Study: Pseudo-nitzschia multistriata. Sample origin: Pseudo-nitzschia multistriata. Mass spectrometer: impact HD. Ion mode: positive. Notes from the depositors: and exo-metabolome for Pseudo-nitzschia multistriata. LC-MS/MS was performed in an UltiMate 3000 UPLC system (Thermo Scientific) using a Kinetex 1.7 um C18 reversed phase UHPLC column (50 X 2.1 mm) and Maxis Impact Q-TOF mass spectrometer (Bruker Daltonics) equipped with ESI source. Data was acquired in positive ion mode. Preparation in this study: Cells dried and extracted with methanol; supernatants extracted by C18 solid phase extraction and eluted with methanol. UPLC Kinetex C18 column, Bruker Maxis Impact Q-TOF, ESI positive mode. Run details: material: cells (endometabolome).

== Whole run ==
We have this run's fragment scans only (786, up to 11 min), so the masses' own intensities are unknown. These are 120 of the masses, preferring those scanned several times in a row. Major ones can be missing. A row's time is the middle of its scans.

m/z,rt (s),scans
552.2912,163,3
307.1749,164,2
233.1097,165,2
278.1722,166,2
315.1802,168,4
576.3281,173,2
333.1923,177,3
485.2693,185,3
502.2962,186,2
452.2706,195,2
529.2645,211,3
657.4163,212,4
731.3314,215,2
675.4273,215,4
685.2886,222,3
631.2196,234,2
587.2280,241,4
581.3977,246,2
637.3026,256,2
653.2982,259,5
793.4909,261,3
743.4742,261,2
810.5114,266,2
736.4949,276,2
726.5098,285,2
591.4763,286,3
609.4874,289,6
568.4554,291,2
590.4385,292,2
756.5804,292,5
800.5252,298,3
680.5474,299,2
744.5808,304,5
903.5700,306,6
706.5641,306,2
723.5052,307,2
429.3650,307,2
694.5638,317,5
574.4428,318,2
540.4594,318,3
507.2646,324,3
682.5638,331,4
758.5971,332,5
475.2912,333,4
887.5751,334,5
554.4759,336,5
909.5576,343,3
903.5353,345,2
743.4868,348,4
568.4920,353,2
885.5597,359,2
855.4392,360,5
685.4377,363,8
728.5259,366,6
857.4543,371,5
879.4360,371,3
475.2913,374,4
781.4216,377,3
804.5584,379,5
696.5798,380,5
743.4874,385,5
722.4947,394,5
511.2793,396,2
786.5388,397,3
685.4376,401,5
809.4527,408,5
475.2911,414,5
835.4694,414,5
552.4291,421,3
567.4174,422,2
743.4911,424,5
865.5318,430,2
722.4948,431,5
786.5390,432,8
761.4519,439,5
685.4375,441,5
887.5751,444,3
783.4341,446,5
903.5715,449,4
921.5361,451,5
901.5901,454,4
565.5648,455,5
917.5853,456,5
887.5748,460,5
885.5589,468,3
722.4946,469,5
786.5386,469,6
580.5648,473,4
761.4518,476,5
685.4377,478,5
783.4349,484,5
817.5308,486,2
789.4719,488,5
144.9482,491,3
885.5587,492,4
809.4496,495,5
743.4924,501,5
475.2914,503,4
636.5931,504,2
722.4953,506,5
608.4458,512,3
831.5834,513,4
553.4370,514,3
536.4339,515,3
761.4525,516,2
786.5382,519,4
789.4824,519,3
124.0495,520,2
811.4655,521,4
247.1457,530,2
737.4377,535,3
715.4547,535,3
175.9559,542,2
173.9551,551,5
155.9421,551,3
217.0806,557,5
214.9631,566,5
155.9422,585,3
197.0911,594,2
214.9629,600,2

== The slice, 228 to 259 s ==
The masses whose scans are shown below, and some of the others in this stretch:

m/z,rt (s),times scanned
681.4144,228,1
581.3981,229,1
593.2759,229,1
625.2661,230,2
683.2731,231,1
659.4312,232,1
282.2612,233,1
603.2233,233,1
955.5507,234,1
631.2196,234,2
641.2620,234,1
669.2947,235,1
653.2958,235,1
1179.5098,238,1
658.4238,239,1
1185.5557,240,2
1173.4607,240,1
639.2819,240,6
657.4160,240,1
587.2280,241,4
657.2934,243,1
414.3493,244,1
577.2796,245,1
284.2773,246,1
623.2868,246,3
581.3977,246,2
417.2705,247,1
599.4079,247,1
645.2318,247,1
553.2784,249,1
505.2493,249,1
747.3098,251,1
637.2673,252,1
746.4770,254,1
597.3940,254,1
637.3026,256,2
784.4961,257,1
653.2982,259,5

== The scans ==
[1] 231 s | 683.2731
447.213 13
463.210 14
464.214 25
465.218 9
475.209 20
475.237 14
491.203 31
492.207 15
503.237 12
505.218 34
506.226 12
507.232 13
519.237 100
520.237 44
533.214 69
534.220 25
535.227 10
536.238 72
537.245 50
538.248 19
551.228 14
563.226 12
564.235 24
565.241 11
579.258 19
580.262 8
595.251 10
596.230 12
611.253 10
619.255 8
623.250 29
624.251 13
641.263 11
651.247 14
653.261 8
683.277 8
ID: Tentative composition C37H39N4O9+.
Peak assignments: 683.277: C37H39N4O9+ (precursor); 653.261: C36H37N4O8+; 651.247: C36H35N4O8+; 623.250: C35H35N4O7+; 619.255: C36H35N4O6+; 611.253: C36H37NO8+•; 564.235: C30H34N3O8+; 536.238: C29H34N3O7+; 535.227: C36H29N3O2+•; 533.214: C29H31N3O7+•; 519.237: C31H35O7+; 505.218: C25H33N2O9+; 503.237: C36H29N3+•; 491.203: C24H31N2O9+; 475.237: C32H31N2O2+; 475.209: C24H31N2O8+; 463.210: C26H29N3O5+•; 447.213: C23H31N2O7+

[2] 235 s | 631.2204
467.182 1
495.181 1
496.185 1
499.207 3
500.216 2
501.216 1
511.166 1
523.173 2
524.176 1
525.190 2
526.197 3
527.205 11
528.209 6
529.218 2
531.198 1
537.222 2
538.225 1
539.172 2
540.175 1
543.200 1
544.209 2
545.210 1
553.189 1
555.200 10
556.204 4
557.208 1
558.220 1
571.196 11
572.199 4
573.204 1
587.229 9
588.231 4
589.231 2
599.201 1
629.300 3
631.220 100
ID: C36H31N4O7+; most likely C36H30N4O7 as [M+H]+. No structure assigned.

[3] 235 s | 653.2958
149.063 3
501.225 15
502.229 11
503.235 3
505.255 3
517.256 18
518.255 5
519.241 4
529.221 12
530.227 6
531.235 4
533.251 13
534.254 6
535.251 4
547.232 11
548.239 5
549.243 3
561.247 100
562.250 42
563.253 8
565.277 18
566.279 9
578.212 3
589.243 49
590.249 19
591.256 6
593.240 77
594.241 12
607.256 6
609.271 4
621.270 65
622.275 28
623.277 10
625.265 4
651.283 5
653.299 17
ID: C37H41N4O7+; most likely C37H40N4O7 as [M+H]+. No structure assigned.
Candidates for C37H40N4O7 [M+H]+, with the chance of each: C=Cc1c(C)c2cc3nc(c4c5nc(cc6[nH]c(cc1[nH]2)c(C)c6CC)C(C)=C5C(=O)OC4(OC)C(=O)OC)C(CCC(=O)OC)C3C 0.08; C=Cc1c(C)c2cc3nc(c(C(=O)C(=O)OC)c4nc(cc5[nH]c(cc1[nH]2)c(C)c5CC)C(C)=C4C(=O)OC)C(CCC(=O)OC)C3C (in silico) 0.03; other 0.89
Peak assignments: 653.299: C37H41N4O7+ (precursor); 621.270: C36H37N4O6+; 607.256: C35H35N4O6+; 593.240: C34H33N4O6+; 589.243: C35H33N4O5+; 561.247: C31H35N3O7+•; 548.239: C30H34N3O7+; 547.232: C30H33N3O7+•; 533.251: C30H35N3O6+•; 529.221: C32H33O7+; 518.255: C31H36NO6+; 517.256: C30H35N3O5+•; 502.229: C36H28N3+

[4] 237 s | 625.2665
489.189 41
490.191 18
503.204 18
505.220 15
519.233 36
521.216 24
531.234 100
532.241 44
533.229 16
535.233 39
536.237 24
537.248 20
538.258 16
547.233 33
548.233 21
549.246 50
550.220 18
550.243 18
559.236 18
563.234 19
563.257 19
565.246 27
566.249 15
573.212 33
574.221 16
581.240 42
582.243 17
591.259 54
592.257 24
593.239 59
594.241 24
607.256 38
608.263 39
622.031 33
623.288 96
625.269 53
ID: Tentative composition C35H37N4O7+. This scan alone may not settle the call.

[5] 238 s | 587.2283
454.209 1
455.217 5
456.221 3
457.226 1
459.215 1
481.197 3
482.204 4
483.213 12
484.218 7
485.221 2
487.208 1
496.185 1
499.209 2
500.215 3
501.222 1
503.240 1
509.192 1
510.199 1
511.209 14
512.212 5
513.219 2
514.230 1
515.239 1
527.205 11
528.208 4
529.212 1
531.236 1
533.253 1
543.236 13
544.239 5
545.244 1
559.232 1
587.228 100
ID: Ranked ion formulas (unconfirmed): C26H39N2O11S+ 0.30. Neutral losses: CO2 to 543.236, C2H4O2 to 527.205.

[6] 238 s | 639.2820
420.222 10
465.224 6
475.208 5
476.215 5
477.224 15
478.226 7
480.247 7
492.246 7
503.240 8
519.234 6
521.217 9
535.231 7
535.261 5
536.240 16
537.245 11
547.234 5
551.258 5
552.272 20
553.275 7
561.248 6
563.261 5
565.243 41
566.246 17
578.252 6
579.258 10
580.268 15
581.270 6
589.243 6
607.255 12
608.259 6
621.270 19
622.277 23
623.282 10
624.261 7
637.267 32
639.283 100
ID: Tentative composition C36H39N4O7+. Likely class: Tetrapyrroles and derivatives.
Peak assignments: 639.283: C36H39N4O7+ (precursor); 622.277: C36H38N4O6+•; 621.270: C36H37N4O6+; 607.255: C35H35N4O6+; 589.243: C35H33N4O5+; 565.243: C33H33N4O5+; 561.248: C34H33N4O4+; 547.234: C33H31N4O4+; 537.245: C29H35N3O7+•; 536.240: C29H34N3O7+; 535.261: C34H35N2O4+; 535.231: C29H33N3O7+•; 521.217: C31H29N4O4+; 503.240: C29H33N3O5+•; 478.226: C34H28N3+

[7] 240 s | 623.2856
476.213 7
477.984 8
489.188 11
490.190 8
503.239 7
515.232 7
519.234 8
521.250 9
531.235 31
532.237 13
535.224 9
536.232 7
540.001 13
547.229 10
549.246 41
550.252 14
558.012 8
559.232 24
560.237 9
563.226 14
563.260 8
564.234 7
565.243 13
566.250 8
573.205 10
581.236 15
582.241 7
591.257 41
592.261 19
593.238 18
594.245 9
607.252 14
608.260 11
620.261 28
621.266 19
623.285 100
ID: Tentative composition C35H43O10+.

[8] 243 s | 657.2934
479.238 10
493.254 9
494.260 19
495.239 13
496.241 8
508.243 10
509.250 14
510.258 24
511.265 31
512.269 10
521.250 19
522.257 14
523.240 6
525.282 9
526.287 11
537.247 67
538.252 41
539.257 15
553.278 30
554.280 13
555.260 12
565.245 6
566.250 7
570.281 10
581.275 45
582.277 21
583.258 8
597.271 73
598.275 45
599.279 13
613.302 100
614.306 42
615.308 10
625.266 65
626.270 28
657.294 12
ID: Tentative composition C36H41N4O8+. Another ion of the same compound would help confirm this.
Peak assignments: 657.294: C36H41N4O8+ (precursor); 625.266: C35H37N4O7+; 613.302: C35H41N4O6+; 597.271: C34H37N4O6+; 581.275: C34H37N4O5+; 566.250: C30H36N3O8+; 565.245: C33H33N4O5+; 555.260: C32H35N4O5+; 537.247: C31H37O8+; 521.250: C29H35N3O6+•; 508.243: C28H34N3O6+; 495.239: C30H31N4O3+; 494.260: C35H32N3+; 479.238: C24H35N2O8+

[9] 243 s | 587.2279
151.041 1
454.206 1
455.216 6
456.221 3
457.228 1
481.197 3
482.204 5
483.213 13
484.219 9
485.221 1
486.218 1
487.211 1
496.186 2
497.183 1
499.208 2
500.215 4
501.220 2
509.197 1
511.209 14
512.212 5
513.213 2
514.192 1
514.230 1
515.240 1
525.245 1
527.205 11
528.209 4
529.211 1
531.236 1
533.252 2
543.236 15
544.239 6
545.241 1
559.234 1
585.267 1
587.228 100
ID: Neutral losses: CO2 to 543.236, C2H4O2 to 527.205.

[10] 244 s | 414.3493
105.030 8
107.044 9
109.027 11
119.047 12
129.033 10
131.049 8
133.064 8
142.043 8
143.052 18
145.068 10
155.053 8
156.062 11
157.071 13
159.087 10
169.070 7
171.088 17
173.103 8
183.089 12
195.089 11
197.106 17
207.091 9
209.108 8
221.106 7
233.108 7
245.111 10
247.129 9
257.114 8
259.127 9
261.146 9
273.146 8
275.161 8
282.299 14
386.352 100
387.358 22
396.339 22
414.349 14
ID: Ranked ion formulas (unconfirmed): C26H44N3O+ 0.45. Neutral losses: H2O to 396.339, CO to 386.352. Small ions: 173.103 C6H13N4O2+, 171.088 C6H11N4O2+.

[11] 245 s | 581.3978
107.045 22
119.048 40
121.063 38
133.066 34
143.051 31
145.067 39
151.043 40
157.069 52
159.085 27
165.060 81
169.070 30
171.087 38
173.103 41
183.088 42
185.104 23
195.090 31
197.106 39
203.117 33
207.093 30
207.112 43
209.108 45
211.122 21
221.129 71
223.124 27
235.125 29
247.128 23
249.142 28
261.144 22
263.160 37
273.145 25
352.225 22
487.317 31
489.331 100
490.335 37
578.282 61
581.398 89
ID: Small ions: 173.103 C6H13N4O2+, 171.087 C6H11N4O2+.

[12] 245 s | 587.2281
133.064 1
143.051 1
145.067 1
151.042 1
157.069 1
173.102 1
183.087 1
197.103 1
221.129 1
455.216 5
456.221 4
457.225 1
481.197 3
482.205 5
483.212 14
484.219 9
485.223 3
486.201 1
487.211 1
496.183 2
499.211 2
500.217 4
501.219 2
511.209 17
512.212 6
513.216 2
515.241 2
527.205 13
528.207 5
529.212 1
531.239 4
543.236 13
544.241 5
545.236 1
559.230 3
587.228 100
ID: Ranked ion formulas (unconfirmed): C26H39N2O11S+ 0.33. Neutral losses: CO2 to 543.236, C2H4O2 to 527.205.

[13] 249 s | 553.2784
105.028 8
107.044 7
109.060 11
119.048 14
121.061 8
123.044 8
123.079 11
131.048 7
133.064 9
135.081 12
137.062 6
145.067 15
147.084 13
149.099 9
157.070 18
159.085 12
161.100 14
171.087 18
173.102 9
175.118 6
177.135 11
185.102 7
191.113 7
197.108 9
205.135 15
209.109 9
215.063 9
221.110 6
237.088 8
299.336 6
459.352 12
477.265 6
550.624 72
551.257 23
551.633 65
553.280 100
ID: Tentative composition C30H42NaO8+. This scan alone may not settle the call. Some main peaks are unassigned, so the spectrum may be mixed.

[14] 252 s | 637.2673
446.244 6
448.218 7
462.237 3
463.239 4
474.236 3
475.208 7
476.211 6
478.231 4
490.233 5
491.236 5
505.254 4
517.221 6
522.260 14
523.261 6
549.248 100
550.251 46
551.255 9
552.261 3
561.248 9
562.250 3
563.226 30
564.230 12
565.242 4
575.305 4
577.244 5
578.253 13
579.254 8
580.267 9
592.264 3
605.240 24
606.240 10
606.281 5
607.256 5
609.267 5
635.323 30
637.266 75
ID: C36H37N4O7+; most likely C36H36N4O7 as [M+H]+. No structure assigned.

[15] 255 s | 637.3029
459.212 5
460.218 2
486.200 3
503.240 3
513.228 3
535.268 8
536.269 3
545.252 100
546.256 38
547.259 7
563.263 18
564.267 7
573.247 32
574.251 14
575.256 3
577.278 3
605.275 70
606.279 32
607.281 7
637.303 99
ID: C37H41N4O6+; most likely C37H40N4O6 as [M+H]+. No structure assigned.
Candidates for C37H40N4O6 [M+H]+, with the chance of each: C=Cc1c(C)c2cc3[nH]c(cc4nc(c(CC(=O)OC)c5nc(cc1[nH]2)C(C)=C5C(=O)OC)C(CCC(=O)OC)C4C)c(C)c3C=C 0.33; C=Cc1cc2cc3[nH]c(cc4nc(cc5nc(cc1[nH]2)C(C)=C5CCC(=O)OC)C(CCC(=O)OC)=C4C)c(C)c3CCC(=O)OC 0.03; other 0.64
Peak assignments: 637.303: C37H41N4O6+ (precursor); 605.275: C36H37N4O5+; 545.252: C31H35N3O6+•

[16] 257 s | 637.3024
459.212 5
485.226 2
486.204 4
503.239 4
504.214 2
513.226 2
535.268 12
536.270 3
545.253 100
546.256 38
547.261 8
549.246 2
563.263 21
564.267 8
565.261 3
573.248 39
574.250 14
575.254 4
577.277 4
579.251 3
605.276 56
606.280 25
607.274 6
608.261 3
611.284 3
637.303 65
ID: C37H41N4O6+; most likely C37H40N4O6 as [M+H]+. No structure assigned.
Candidates for C37H40N4O6 [M+H]+, with the chance of each: C=Cc1c(C)c2cc3[nH]c(cc4nc(c(CC(=O)OC)c5nc(cc1[nH]2)C(C)=C5C(=O)OC)C(CCC(=O)OC)C4C)c(C)c3C=C 0.33; C=Cc1cc2cc3[nH]c(cc4nc(cc5nc(cc1[nH]2)C(C)=C5CCC(=O)OC)C(CCC(=O)OC)=C4C)c(C)c3CCC(=O)OC 0.03; other 0.64
Peak assignments: 637.303: C37H41N4O6+ (precursor); 605.276: C36H37N4O5+; 573.248: C35H33N4O4+; 545.253: C31H35N3O6+•; 535.268: C30H37N3O6+•

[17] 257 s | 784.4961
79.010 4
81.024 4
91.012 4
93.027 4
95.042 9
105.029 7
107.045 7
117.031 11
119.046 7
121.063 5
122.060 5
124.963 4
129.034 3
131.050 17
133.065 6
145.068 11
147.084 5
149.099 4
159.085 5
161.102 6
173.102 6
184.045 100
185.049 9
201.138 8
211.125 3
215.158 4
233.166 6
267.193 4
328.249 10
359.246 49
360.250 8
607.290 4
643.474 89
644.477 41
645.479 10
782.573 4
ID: Lipid: PE 40:10 (C45H70NO8P, [M+H]+).
Peak assignments: 643.474: C43H63O4+; 359.246: C22H33NO3+•; 328.249: C18H34NO4+; 133.065: C9H9O+; 124.963: CH2O5P+; 122.060: C7H8NO+

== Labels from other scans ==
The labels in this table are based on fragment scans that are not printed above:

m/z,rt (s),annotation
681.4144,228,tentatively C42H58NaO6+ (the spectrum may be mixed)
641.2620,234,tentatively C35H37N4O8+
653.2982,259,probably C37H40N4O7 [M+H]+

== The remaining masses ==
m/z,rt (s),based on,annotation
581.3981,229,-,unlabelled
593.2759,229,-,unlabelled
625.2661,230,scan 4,tentatively C35H37N4O7+
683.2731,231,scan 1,tentatively C37H39N4O9+
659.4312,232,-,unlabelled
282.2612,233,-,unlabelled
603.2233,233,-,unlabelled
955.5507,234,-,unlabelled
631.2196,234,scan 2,probably C36H30N4O7 [M+H]+
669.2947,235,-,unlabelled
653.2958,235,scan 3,probably C37H40N4O7 [M+H]+
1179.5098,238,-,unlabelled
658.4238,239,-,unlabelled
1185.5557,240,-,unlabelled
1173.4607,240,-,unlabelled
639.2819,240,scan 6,tentatively C36H39N4O7+
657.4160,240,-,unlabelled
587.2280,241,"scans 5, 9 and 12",unlabelled
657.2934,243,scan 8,tentatively C36H41N4O8+
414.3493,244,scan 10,unlabelled
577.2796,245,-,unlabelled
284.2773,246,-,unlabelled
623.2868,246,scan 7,tentatively C35H43O10+
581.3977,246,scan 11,unlabelled
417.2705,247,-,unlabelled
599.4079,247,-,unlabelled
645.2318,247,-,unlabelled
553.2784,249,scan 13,tentatively C30H42NaO8+ (the spectrum may be mixed)
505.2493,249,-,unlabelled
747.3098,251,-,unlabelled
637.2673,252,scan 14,probably C36H36N4O7 [M+H]+
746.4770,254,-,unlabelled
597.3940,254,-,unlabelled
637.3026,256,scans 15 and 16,probably C37H40N4O6 [M+H]+
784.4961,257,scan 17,"PE 40:10, C45H70NO8P [M+H]+"